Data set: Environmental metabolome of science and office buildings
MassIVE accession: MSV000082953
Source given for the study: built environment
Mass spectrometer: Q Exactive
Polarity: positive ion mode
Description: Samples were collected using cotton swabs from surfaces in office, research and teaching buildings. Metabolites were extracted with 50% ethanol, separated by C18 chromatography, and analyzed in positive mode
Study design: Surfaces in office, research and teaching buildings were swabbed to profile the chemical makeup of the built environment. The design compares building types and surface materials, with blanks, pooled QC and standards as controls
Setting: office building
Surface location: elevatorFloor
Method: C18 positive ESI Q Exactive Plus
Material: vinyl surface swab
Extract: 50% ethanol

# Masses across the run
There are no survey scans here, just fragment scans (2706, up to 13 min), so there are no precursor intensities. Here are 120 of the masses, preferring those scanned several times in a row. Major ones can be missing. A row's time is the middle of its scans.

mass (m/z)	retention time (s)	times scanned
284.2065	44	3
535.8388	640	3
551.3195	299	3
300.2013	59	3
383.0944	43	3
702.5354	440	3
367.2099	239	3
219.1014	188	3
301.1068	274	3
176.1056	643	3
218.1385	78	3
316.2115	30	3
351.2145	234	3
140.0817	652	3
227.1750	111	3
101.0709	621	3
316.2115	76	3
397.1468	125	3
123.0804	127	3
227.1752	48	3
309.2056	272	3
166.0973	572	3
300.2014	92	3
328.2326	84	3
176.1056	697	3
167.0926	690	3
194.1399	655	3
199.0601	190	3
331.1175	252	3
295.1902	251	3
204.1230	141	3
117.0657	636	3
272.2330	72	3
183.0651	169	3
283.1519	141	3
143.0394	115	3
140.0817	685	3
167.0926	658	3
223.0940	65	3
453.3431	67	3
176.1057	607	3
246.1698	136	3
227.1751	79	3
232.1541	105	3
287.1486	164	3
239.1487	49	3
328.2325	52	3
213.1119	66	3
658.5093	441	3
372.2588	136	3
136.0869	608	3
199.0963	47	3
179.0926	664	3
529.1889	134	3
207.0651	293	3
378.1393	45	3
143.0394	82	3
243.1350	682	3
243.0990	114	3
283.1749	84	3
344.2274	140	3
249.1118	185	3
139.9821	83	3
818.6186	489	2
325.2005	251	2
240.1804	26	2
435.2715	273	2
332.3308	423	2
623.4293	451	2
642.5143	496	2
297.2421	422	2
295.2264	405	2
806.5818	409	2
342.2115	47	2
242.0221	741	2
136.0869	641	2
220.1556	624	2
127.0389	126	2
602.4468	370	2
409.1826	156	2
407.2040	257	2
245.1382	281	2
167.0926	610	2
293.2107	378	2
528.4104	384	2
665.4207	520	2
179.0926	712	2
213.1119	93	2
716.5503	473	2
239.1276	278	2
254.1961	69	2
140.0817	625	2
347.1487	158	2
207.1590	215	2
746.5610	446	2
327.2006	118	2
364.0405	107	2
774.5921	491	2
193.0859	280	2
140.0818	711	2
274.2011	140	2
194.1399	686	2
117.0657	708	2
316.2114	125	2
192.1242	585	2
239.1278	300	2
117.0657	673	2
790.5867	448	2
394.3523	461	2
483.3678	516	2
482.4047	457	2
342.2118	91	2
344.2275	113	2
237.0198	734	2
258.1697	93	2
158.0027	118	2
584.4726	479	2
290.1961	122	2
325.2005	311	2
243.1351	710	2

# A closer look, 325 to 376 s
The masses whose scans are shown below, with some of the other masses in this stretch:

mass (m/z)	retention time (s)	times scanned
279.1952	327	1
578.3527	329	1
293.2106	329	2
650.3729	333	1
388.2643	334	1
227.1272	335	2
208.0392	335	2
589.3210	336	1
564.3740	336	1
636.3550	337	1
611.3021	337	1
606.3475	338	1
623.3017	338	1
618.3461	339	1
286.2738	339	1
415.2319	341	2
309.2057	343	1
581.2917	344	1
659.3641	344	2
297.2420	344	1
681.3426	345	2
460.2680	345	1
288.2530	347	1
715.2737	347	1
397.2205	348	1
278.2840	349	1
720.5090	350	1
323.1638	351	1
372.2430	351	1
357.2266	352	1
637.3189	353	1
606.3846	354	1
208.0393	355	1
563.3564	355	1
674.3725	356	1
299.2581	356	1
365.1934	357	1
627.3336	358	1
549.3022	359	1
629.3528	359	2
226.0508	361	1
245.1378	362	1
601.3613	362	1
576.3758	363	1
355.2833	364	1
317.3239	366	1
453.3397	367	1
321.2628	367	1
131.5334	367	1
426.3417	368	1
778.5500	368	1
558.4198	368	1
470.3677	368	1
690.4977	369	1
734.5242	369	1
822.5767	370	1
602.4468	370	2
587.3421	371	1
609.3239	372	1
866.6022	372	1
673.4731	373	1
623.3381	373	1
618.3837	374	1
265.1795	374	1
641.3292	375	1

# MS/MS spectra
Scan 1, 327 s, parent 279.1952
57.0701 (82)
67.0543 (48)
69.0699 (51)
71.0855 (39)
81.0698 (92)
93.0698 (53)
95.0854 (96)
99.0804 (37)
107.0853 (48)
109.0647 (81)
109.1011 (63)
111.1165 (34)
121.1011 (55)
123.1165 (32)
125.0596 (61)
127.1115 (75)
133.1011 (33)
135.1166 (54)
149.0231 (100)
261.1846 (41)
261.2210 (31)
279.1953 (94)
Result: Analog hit: b-Caryophyllene oxide | C=C1CCC2OC2(C)CCC2C1CC2(C)C | [M+H]+ | delta +58.0055 | +C2H2O2. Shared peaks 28, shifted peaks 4. That gives C17H26O3 ([M+H]+). The scaffold is a hypothesis.
Peaks:
  279.1953: precursor
  261.1846: C17H25O2+
  135.1166: C10H15+
  133.1011: C10H13+
  125.0596: C7H9O2+
  123.1165: C9H15+
  121.1011: C9H13+
  111.1165: C8H15+
  109.1011: C8H13+
  109.0647: C7H9O+
  107.0853: C8H11+
  95.0854: C7H11+
  93.0698: C7H9+
  81.0698: C6H9+
  69.0699: C5H9+
  67.0543: C5H7+
  57.0701: C4H9+

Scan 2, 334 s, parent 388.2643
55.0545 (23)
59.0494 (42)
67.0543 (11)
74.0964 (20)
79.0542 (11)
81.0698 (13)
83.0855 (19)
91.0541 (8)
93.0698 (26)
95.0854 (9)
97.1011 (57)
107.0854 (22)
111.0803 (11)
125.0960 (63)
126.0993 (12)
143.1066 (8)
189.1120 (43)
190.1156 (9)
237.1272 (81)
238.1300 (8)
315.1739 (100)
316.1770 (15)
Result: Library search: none. Tentative formulas, best first: C27H34NO+ 0.26. Fragments with one fitting formula: 143.1066 C8H15O2+, 125.0960 C8H13O+, 111.0803 C7H11O+, 107.0854 C8H11+, 97.1011 C7H13+, 95.0854 C7H11+, 93.0698 C7H9+, 91.0541 C7H7+, 83.0855 C6H11+, 81.0698 C6H9+, 79.0542 C6H7+, 74.0964 C4H12N+, 67.0543 C5H7+, 59.0494 C3H7O+, 55.0545 C4H7+.

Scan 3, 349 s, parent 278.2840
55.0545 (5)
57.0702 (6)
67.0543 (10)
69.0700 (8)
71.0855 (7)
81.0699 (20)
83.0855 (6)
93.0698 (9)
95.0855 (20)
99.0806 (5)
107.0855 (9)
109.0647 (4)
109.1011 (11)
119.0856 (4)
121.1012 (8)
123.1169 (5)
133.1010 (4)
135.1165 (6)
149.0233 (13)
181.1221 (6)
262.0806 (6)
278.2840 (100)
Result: Composition C19H36N+; not identified further. Estimated probability 1.00.
Peaks:
  278.2840: precursor
  135.1165: C10H15+
  133.1010: C10H13+
  123.1169: C9H15+
  121.1012: C9H13+
  119.0856: C9H11+
  109.1011: C8H13+
  107.0855: C8H11+
  95.0855: C7H11+
  93.0698: C7H9+
  83.0855: C6H11+
  81.0699: C6H9+
  71.0855: C5H11+
  69.0700: C5H9+
  67.0543: C5H7+
  57.0702: C4H9+
  55.0545: C4H7+

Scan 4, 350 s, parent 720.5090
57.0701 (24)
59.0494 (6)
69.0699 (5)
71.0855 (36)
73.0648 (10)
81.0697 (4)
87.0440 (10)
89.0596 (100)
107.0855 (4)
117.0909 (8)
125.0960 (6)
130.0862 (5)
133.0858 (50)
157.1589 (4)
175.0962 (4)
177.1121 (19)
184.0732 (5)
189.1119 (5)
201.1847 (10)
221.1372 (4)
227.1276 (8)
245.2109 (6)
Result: Likely formula C34H70O14 ([M+NH4]+, ion C34H74NO14+). Estimated probability 0.91. Class: Organooxygen compounds.
Peaks:
  245.2109: C14H29O3+
  227.1276: C12H19O4+
  221.1372: C10H21O5+
  201.1847: C12H25O2+
  189.1119: C9H17O4+
  177.1121: C8H17O4+
  157.1589: C10H21O+
  133.0858: C6H13O3+
  125.0960: C8H13O+
  117.0909: C6H13O2+
  107.0855: C8H11+
  89.0596: C4H9O2+
  87.0440: C4H7O2+
  73.0648: C4H9O+
  71.0855: C5H11+
  69.0699: C5H9+
  59.0494: C3H7O+
  57.0701: C4H9+
Structure candidates for C34H70O14 [M+NH4]+, most likely first:
  CCCCCCCCOCCOCCOCCOCCOCCOCCOCCOCCOCCOCCOCCOCCOCCO, p=43%
  none of these, p=57%

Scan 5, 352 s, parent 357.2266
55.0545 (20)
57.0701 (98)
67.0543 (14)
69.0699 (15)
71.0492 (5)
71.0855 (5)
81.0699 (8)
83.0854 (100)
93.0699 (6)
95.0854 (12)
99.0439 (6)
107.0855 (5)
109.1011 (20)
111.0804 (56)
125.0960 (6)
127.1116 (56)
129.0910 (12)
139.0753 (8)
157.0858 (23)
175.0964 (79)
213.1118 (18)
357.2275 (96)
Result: Ion formula probably C19H33O6+. Estimated probability 0.69.
Peaks:
  357.2275: precursor
  213.1118: C11H17O4+
  175.0964: C8H15O4+
  157.0858: C8H13O3+
  139.0753: C8H11O2+
  129.0910: C7H13O2+
  127.1116: C8H15O+
  125.0960: C8H13O+
  111.0804: C7H11O+
  109.1011: C8H13+
  107.0855: C8H11+
  99.0439: C5H7O2+
  95.0854: C7H11+
  93.0699: C7H9+
  83.0854: C6H11+
  81.0699: C6H9+
  71.0855: C5H11+
  71.0492: C4H7O+
  69.0699: C5H9+
  67.0543: C5H7+
  57.0701: C4H9+
  55.0545: C4H7+

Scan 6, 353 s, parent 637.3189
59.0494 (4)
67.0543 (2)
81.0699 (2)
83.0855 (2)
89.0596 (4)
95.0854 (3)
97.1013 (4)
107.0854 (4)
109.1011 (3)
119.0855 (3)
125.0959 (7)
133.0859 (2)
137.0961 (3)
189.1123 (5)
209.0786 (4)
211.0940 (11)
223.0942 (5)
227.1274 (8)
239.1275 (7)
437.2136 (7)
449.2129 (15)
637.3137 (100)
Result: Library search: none. Tentative formulas, best first: C31H50NaO12+ 0.31. Fragments with one fitting formula: 137.0961 C9H13O+, 133.0859 C6H13O3+, 125.0959 C8H13O+, 119.0855 C9H11+, 109.1011 C8H13+, 107.0854 C8H11+, 97.1013 C7H13+, 95.0854 C7H11+, 89.0596 C4H9O2+, 83.0855 C6H11+, 81.0699 C6H9+, 67.0543 C5H7+, 59.0494 C3H7O+.

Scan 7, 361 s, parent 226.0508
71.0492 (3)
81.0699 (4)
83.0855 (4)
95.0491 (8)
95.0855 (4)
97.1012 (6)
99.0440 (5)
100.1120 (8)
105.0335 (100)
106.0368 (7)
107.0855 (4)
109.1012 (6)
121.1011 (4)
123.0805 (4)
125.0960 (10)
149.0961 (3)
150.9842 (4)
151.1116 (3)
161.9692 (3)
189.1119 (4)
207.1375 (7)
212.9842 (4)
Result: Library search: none. No confident formula.

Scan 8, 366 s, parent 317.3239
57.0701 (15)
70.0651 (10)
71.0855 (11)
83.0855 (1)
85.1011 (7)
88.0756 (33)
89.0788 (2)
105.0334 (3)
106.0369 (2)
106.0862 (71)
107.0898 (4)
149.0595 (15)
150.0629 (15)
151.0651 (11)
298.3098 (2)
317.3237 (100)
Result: Ion formula probably C19H42NO2+. What was isolated is the M+1 isotope of that ion. Estimated probability 0.70.

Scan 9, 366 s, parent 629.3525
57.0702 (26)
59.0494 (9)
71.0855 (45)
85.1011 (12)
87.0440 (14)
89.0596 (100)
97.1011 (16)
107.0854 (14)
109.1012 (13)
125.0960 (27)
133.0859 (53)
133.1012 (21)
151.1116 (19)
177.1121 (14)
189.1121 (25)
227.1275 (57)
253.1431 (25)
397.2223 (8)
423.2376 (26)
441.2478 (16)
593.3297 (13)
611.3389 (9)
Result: Likely formula C32H52O12 ([M+H]+, ion C32H53O12+). Estimated probability 0.75.
Peaks:
  593.3297: C32H49O10+
  441.2478: C23H37O8+
  423.2376: C23H35O7+
  397.2223: C21H33O7+
  253.1431: C14H21O4+
  227.1275: C12H19O4+
  189.1121: C9H17O4+
  177.1121: C8H17O4+
  151.1116: C10H15O+
  133.1012: C10H13+
  133.0859: C6H13O3+
  125.0960: C8H13O+
  109.1012: C8H13+
  107.0854: C8H11+
  97.1011: C7H13+
  89.0596: C4H9O2+
  87.0440: C4H7O2+
  85.1011: C6H13+
  71.0855: C5H11+
  59.0494: C3H7O+
  57.0702: C4H9+

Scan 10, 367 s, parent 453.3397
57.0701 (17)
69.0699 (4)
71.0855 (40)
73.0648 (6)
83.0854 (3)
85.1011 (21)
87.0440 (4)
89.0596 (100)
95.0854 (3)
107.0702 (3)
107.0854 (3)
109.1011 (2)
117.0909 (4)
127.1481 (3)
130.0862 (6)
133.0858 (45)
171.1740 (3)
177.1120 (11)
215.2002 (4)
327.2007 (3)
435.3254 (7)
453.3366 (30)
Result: Tentatively CCCCCCCCCOCCOCCOCCOCCOCCOCCOCCO (C23H48O8, [M+H]+). Estimated probability 0.54. Class: Organooxygen compounds.
Peaks:
  453.3366: precursor
  177.1120: C8H17O4+
  133.0858: C6H13O3+
  89.0596: C4H9O2+
  85.1011: C6H13+
  73.0648: C4H9O+
  71.0855: C5H11+
  69.0699: C5H9+
  57.0701: C4H9+
Structure candidates for C23H48O8 [M+H]+, most likely first:
  CCCCCCCCCOCCOCCOCCOCCOCCOCCOCCO, p=54%
  CC(C)CCCCCCOCCOCCOCCOCCOCCOCCOCCO (in silico), p=3%
  none of these, p=43%

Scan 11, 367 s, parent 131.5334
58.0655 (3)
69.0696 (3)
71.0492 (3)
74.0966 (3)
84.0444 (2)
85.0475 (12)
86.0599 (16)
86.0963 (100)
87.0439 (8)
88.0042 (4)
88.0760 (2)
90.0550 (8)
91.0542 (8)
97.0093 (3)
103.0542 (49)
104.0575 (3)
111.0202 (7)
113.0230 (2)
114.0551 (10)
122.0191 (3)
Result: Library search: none. No confident formula.

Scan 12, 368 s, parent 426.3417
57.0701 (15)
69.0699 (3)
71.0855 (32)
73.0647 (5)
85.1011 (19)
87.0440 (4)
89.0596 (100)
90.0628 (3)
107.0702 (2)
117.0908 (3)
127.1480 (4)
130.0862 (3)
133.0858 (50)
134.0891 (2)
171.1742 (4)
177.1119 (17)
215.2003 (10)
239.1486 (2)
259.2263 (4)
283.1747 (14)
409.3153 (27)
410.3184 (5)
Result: Tentatively CCCCCCCCCOCCOCCOCCOCCOCCOCCO or a related isomer (C21H44O7, [M+NH4]+). Estimated probability 0.51. Class: Organooxygen compounds.
Peaks:
  409.3153: C21H45O7+
  283.1747: C12H27O7+
  215.2003: C13H27O2+
  177.1119: C8H17O4+
  133.0858: C6H13O3+
  89.0596: C4H9O2+
  85.1011: C6H13+
  73.0647: C4H9O+
  71.0855: C5H11+
  57.0701: C4H9+
Structure candidates for C21H44O7 [M+NH4]+, most likely first:
  CCCCCCCCCOCCOCCOCCOCCOCCOCCO, p=37%
  CC(C)CCCCCCOCCOCCOCCOCCOCCOCCO (in silico), p=4%
  none of these, p=59%

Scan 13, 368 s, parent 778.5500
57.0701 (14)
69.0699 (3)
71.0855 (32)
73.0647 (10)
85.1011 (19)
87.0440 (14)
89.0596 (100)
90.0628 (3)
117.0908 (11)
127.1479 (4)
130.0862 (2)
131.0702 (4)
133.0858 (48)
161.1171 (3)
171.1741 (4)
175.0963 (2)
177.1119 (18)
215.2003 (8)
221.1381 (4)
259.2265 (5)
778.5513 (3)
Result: Tentatively CCCCCCCCCOCCOCCOCCOCCOCCOCCOCCOCCOCCOCCOCCOCCOCCOCCO or a related isomer (C37H76O15, [M+NH4]+). Estimated probability 0.51.
Peaks:
  778.5513: precursor
  259.2265: C15H31O3+
  215.2003: C13H27O2+
  177.1119: C8H17O4+
  133.0858: C6H13O3+
  117.0908: C6H13O2+
  89.0596: C4H9O2+
  87.0440: C4H7O2+
  85.1011: C6H13+
  73.0647: C4H9O+
  71.0855: C5H11+
  57.0701: C4H9+
Structure candidates for C37H76O15 [M+NH4]+, most likely first:
  CCCCCCCCCOCCOCCOCCOCCOCCOCCOCCOCCOCCOCCOCCOCCOCCOCCO, p=38%
  none of these, p=62%

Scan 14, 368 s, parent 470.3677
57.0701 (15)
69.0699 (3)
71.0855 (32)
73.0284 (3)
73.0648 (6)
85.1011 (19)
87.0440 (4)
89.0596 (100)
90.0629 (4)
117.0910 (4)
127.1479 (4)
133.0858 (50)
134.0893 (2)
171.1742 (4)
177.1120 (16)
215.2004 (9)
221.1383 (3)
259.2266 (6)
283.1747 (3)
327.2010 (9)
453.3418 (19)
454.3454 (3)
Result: Comes out with scan 10, and the two masses fit one molecule, C23H48O8, as [M+H]+ there and [M+NH4]+ here. Tentatively CCCCCCCCCOCCOCCOCCOCCOCCOCCOCCO or a related isomer (C23H48O8, [M+NH4]+). Estimated probability 0.52. Class: Organooxygen compounds.
Peaks:
  453.3418: C23H49O8+
  327.2010: C14H31O8+
  215.2004: C13H27O2+
  177.1120: C8H17O4+
  133.0858: C6H13O3+
  117.0910: C6H13O2+
  89.0596: C4H9O2+
  87.0440: C4H7O2+
  85.1011: C6H13+
  73.0648: C4H9O+
  71.0855: C5H11+
  57.0701: C4H9+
Structure candidates for C23H48O8 [M+NH4]+, most likely first:
  CCCCCCCCCOCCOCCOCCOCCOCCOCCOCCO, p=41%
  CCC(C)CCCCCOCCOCCOCCOCCOCCOCCOCCO (in silico), p=3%
  CC(C)CCCCCCOCCOCCOCCOCCOCCOCCOCCO (in silico), p=3%
  none of these, p=53%

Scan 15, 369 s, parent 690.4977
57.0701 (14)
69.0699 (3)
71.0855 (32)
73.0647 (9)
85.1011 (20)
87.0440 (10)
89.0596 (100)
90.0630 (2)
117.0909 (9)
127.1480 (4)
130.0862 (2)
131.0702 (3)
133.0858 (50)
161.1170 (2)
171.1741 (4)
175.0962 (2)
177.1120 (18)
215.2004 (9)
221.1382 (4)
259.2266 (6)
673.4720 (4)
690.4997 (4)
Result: Tentatively CCCCCCCCCOCCOCCOCCOCCOCCOCCOCCOCCOCCOCCOCCOCCO (C33H68O13, [M+NH4]+). Estimated probability 0.53. Class: Organooxygen compounds.
Peaks:
  690.4997: precursor
  259.2266: C15H31O3+
  215.2004: C13H27O2+
  177.1120: C8H17O4+
  133.0858: C6H13O3+
  117.0909: C6H13O2+
  89.0596: C4H9O2+
  87.0440: C4H7O2+
  85.1011: C6H13+
  73.0647: C4H9O+
  71.0855: C5H11+
  57.0701: C4H9+
Structure candidates for C33H68O13 [M+NH4]+, most likely first:
  CCCCCCCCCOCCOCCOCCOCCOCCOCCOCCOCCOCCOCCOCCOCCO, p=53%
  none of these, p=47%

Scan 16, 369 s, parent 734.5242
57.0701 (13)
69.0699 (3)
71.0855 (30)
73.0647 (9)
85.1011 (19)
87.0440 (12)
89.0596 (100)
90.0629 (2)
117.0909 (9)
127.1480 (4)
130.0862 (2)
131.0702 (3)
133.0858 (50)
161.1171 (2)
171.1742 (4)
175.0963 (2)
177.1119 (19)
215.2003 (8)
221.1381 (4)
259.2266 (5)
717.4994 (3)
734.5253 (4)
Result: Tentatively CCCCCCCCCOCCOCCOCCOCCOCCOCCOCCOCCOCCOCCOCCOCCOCCO or a related isomer (C35H72O14, [M+NH4]+). Estimated probability 0.52. Class: Organooxygen compounds.
Peaks:
  734.5253: precursor
  259.2266: C15H31O3+
  215.2003: C13H27O2+
  177.1119: C8H17O4+
  171.1742: C11H23O+
  133.0858: C6H13O3+
  127.1480: C9H19+
  117.0909: C6H13O2+
  89.0596: C4H9O2+
  87.0440: C4H7O2+
  85.1011: C6H13+
  73.0647: C4H9O+
  71.0855: C5H11+
  57.0701: C4H9+
Structure candidates for C35H72O14 [M+NH4]+, most likely first:
  CCCCCCCCCOCCOCCOCCOCCOCCOCCOCCOCCOCCOCCOCCOCCOCCO, p=40%
  none of these, p=60%

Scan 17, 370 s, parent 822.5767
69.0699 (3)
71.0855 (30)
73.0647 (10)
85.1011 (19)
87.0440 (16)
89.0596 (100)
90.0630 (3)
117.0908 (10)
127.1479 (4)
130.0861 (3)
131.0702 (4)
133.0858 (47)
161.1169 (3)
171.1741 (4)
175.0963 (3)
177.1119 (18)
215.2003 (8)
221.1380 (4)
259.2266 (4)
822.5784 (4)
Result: Likely formula C39H80O16 ([M+NH4]+, ion C39H84NO16+). Estimated probability 0.76. Class: Organooxygen compounds.
Peaks:
  822.5784: precursor
  259.2266: C15H31O3+
  215.2003: C13H27O2+
  177.1119: C8H17O4+
  171.1741: C11H23O+
  133.0858: C6H13O3+
  131.0702: C6H11O3+
  117.0908: C6H13O2+
  89.0596: C4H9O2+
  87.0440: C4H7O2+
  85.1011: C6H13+
  73.0647: C4H9O+
  71.0855: C5H11+
Structure candidates for C39H80O16 [M+NH4]+, most likely first:
  CCCCCCCCCOCCOCCOCCOCCOCCOCCOCCOCCOCCOCCOCCOCCOCCOCCOCCO, p=34%
  CCCCCCC(C)COCCOCCOCCOCCOCCOCCOCCOCCOCCOCCOCCOCCOCCOCCOCCO (in silico), p=3%
  none of these, p=63%

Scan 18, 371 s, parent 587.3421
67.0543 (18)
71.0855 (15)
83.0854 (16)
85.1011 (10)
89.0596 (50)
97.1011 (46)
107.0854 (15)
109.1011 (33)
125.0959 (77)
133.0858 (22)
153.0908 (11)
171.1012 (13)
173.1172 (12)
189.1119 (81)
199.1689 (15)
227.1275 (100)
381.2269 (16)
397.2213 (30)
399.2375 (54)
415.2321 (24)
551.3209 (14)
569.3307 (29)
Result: Ion formula probably C30H51O11+.
Peaks:
  569.3307: C30H49O10+
  551.3209: C30H47O9+
  415.2321: C21H35O8+
  399.2375: C21H35O7+
  397.2213: C21H33O7+
  381.2269: C21H33O6+
  227.1275: C12H19O4+
  199.1689: C12H23O2+
  189.1119: C9H17O4+
  173.1172: C9H17O3+
  171.1012: C9H15O3+
  153.0908: C9H13O2+
  133.0858: C6H13O3+
  125.0959: C8H13O+
  109.1011: C8H13+
  107.0854: C8H11+
  97.1011: C7H13+
  89.0596: C4H9O2+
  85.1011: C6H13+
  83.0854: C6H11+
  71.0855: C5H11+
  67.0543: C5H7+

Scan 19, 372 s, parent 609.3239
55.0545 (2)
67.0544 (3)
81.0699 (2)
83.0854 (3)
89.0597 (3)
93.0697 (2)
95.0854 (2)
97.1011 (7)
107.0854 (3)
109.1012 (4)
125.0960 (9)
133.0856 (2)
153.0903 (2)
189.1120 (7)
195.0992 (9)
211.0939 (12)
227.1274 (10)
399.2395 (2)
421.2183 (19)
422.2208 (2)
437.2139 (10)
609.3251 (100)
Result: Ion formula probably C30H50NaO11+.
Peaks:
  609.3251: precursor
  437.2139: C21H34NaO8+
  421.2183: C21H34NaO7+
  227.1274: C12H19O4+
  211.0939: C9H16NaO4+
  195.0992: C9H16NaO3+
  189.1120: C9H17O4+
  153.0903: C9H13O2+
  133.0856: C6H13O3+
  125.0960: C8H13O+
  109.1012: C8H13+
  107.0854: C8H11+
  97.1011: C7H13+
  95.0854: C7H11+
  93.0697: C7H9+
  89.0597: C4H9O2+
  83.0854: C6H11+
  81.0699: C6H9+
  67.0544: C5H7+
  55.0545: C4H7+

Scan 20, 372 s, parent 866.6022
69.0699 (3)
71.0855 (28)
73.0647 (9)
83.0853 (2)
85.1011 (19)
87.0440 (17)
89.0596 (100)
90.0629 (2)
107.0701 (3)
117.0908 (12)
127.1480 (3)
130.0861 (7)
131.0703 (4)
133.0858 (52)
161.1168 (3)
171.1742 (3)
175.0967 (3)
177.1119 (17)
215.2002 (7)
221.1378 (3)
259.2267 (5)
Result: Tentatively CCCCCCCCCOCCOCCOCCOCCOCCOCCOCCOCCOCCOCCOCCOCCOCCOCCOCCOCCO or a related isomer (C41H84O17, [M+NH4]+). Estimated probability 0.51.
Peaks:
  259.2267: C15H31O3+
  215.2002: C13H27O2+
  177.1119: C8H17O4+
  133.0858: C6H13O3+
  117.0908: C6H13O2+
  89.0596: C4H9O2+
  87.0440: C4H7O2+
  85.1011: C6H13+
  73.0647: C4H9O+
  71.0855: C5H11+
Structure candidates for C41H84O17 [M+NH4]+, most likely first:
  CCCCCCCCCOCCOCCOCCOCCOCCOCCOCCOCCOCCOCCOCCOCCOCCOCCOCCOCCO, p=41%
  none of these, p=59%

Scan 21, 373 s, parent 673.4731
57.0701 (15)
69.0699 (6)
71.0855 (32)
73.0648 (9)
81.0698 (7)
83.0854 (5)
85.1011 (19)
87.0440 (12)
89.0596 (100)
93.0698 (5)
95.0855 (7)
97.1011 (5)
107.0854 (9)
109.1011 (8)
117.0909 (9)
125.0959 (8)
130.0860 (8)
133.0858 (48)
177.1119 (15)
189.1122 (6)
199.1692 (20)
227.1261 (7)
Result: Elutes with scan 15, and the two masses fit one molecule, C33H68O13, as [M+NH4]+ there and [M+H]+ here. That would make the ion C33H69O13+.
Peaks:
  199.1692: C12H23O2+
  189.1122: C9H17O4+
  177.1119: C8H17O4+
  133.0858: C6H13O3+
  125.0959: C8H13O+
  117.0909: C6H13O2+
  109.1011: C8H13+
  107.0854: C8H11+
  97.1011: C7H13+
  95.0855: C7H11+
  93.0698: C7H9+
  89.0596: C4H9O2+
  87.0440: C4H7O2+
  85.1011: C6H13+
  83.0854: C6H11+
  81.0698: C6H9+
  73.0648: C4H9O+
  71.0855: C5H11+
  69.0699: C5H9+
  57.0701: C4H9+

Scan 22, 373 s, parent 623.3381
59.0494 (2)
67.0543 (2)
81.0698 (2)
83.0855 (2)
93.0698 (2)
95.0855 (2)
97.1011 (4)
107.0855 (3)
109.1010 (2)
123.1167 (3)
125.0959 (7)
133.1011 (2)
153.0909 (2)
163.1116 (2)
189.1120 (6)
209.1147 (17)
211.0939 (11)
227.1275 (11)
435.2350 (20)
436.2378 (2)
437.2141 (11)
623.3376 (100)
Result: Likely formula C31H52O11 ([M+Na]+, ion C31H52NaO11+). Estimated probability 0.81.
Peaks:
  623.3376: precursor
  437.2141: C21H34NaO8+
  435.2350: C22H36NaO7+
  227.1275: C12H19O4+
  211.0939: C9H16NaO4+
  209.1147: C10H18NaO3+
  189.1120: C9H17O4+
  163.1116: C11H15O+
  153.0909: C9H13O2+
  133.1011: C10H13+
  125.0959: C8H13O+
  123.1167: C9H15+
  109.1010: C8H13+
  107.0855: C8H11+
  97.1011: C7H13+
  95.0855: C7H11+
  93.0698: C7H9+
  83.0855: C6H11+
  81.0698: C6H9+
  67.0543: C5H7+
  59.0494: C3H7O+

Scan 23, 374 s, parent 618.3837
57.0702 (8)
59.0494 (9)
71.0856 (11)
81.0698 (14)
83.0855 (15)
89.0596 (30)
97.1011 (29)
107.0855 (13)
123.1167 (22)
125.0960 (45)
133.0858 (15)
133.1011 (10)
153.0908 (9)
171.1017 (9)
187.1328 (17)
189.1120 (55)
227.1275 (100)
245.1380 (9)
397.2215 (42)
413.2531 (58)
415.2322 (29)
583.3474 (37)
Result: Appears at about the same time as scan 22, and the two masses fit one molecule, C31H52O11, as [M+Na]+ there and [M+NH4]+ here. That would make the ion C31H56NO11+.
Peaks:
  583.3474: C31H51O10+
  415.2322: C21H35O8+
  413.2531: C22H37O7+
  397.2215: C21H33O7+
  245.1380: C12H21O5+
  227.1275: C12H19O4+
  189.1120: C9H17O4+
  187.1328: C10H19O3+
  171.1017: C9H15O3+
  153.0908: C9H13O2+
  133.1011: C10H13+
  133.0858: C6H13O3+
  125.0960: C8H13O+
  123.1167: C9H15+
  107.0855: C8H11+
  97.1011: C7H13+
  89.0596: C4H9O2+
  83.0855: C6H11+
  81.0698: C6H9+
  71.0856: C5H11+
  59.0494: C3H7O+
  57.0702: C4H9+

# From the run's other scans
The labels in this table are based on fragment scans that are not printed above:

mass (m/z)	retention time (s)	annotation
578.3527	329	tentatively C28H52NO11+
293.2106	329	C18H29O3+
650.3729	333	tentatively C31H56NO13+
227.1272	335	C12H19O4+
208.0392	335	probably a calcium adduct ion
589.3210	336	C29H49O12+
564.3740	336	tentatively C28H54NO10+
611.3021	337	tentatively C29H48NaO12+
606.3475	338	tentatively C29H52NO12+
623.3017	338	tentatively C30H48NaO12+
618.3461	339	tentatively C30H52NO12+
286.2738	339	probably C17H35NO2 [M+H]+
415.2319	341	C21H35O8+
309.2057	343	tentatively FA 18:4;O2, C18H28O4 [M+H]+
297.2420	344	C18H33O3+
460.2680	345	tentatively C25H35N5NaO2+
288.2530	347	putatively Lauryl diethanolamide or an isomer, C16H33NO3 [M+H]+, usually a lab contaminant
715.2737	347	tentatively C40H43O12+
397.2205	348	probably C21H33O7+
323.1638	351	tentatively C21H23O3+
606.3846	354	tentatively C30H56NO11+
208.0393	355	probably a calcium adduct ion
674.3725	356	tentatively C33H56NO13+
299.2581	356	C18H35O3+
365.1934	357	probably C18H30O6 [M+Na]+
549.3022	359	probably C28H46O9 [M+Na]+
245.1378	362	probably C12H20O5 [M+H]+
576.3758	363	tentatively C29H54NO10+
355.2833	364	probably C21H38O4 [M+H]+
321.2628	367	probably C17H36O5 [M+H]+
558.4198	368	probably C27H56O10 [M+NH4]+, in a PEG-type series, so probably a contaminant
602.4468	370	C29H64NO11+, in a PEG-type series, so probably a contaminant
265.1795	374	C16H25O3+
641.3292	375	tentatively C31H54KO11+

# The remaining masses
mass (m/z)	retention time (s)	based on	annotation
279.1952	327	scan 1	probably C17H26O3 [M+H]+
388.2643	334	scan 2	unknown
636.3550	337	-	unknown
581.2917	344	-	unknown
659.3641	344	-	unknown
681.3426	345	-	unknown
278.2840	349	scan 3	C19H36N+
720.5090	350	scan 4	probably C34H70O14 [M+NH4]+, in a PEG-type series, so probably a contaminant
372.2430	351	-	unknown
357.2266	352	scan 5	tentatively C19H33O6+
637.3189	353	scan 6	unknown
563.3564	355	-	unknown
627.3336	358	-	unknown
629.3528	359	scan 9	probably C32H52O12 [M+H]+
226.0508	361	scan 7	unknown
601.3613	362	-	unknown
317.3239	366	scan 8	perhaps an isotope peak of C19H42NO2+
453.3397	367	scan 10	tentatively CCCCCCCCCOCCOCCOCCOCCOCCOCCOCCO, C23H48O8 [M+H]+, usually a lab contaminant
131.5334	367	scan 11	unknown
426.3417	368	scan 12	tentatively CCCCCCCCCOCCOCCOCCOCCOCCOCCO or an isomer, C21H44O7 [M+NH4]+, usually a lab contaminant
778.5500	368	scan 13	tentatively CCCCCCCCCOCCOCCOCCOCCOCCOCCOCCOCCOCCOCCOCCOCCOCCOCCO or an isomer, C37H76O15 [M+NH4]+, usually a lab contaminant
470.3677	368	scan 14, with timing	probably [M+NH4]+ of the molecule that gives 453.3397 (tentatively CCCCCCCCCOCCOCCOCCOCCOCCOCCOCCO), usually a lab contaminant
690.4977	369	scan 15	tentatively CCCCCCCCCOCCOCCOCCOCCOCCOCCOCCOCCOCCOCCOCCOCCO, C33H68O13 [M+NH4]+, usually a lab contaminant
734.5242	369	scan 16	tentatively CCCCCCCCCOCCOCCOCCOCCOCCOCCOCCOCCOCCOCCOCCOCCOCCO or an isomer, C35H72O14 [M+NH4]+, usually a lab contaminant
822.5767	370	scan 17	probably C39H80O16 [M+NH4]+, in a PEG-type series, so probably a contaminant
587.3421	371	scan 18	tentatively C30H51O11+
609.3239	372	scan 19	tentatively C30H50NaO11+
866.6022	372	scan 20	tentatively CCCCCCCCCOCCOCCOCCOCCOCCOCCOCCOCCOCCOCCOCCOCCOCCOCCOCCOCCO or an isomer, C41H84O17 [M+NH4]+, usually a lab contaminant
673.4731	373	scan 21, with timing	probably [M+H]+ of the molecule that gives 690.4977 (C33H68O13), usually a lab contaminant
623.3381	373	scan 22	probably C31H52O11 [M+Na]+
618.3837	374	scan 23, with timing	probably [M+NH4]+ of the molecule that gives 623.3381 (C31H52O11)

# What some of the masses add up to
- At 367 s, 2 masses probably come from one molecule, tentatively CCCCCCCCCOCCOCCOCCOCCOCCOCCOCCO (C23H48O8), usually a lab contaminant: 453.3397 [M+H]+ and 470.3677 [M+NH4]+.
- At 369 s, 2 masses probably come from one molecule, tentatively CCCCCCCCCOCCOCCOCCOCCOCCOCCOCCOCCOCCOCCOCCOCCO (C33H68O13), usually a lab contaminant: 690.4977 [M+NH4]+ and 673.4731 [M+H]+.
- At 373 s, 2 masses probably come from one molecule, C31H52O11: 623.3381 [M+Na]+ and 618.3837 [M+NH4]+.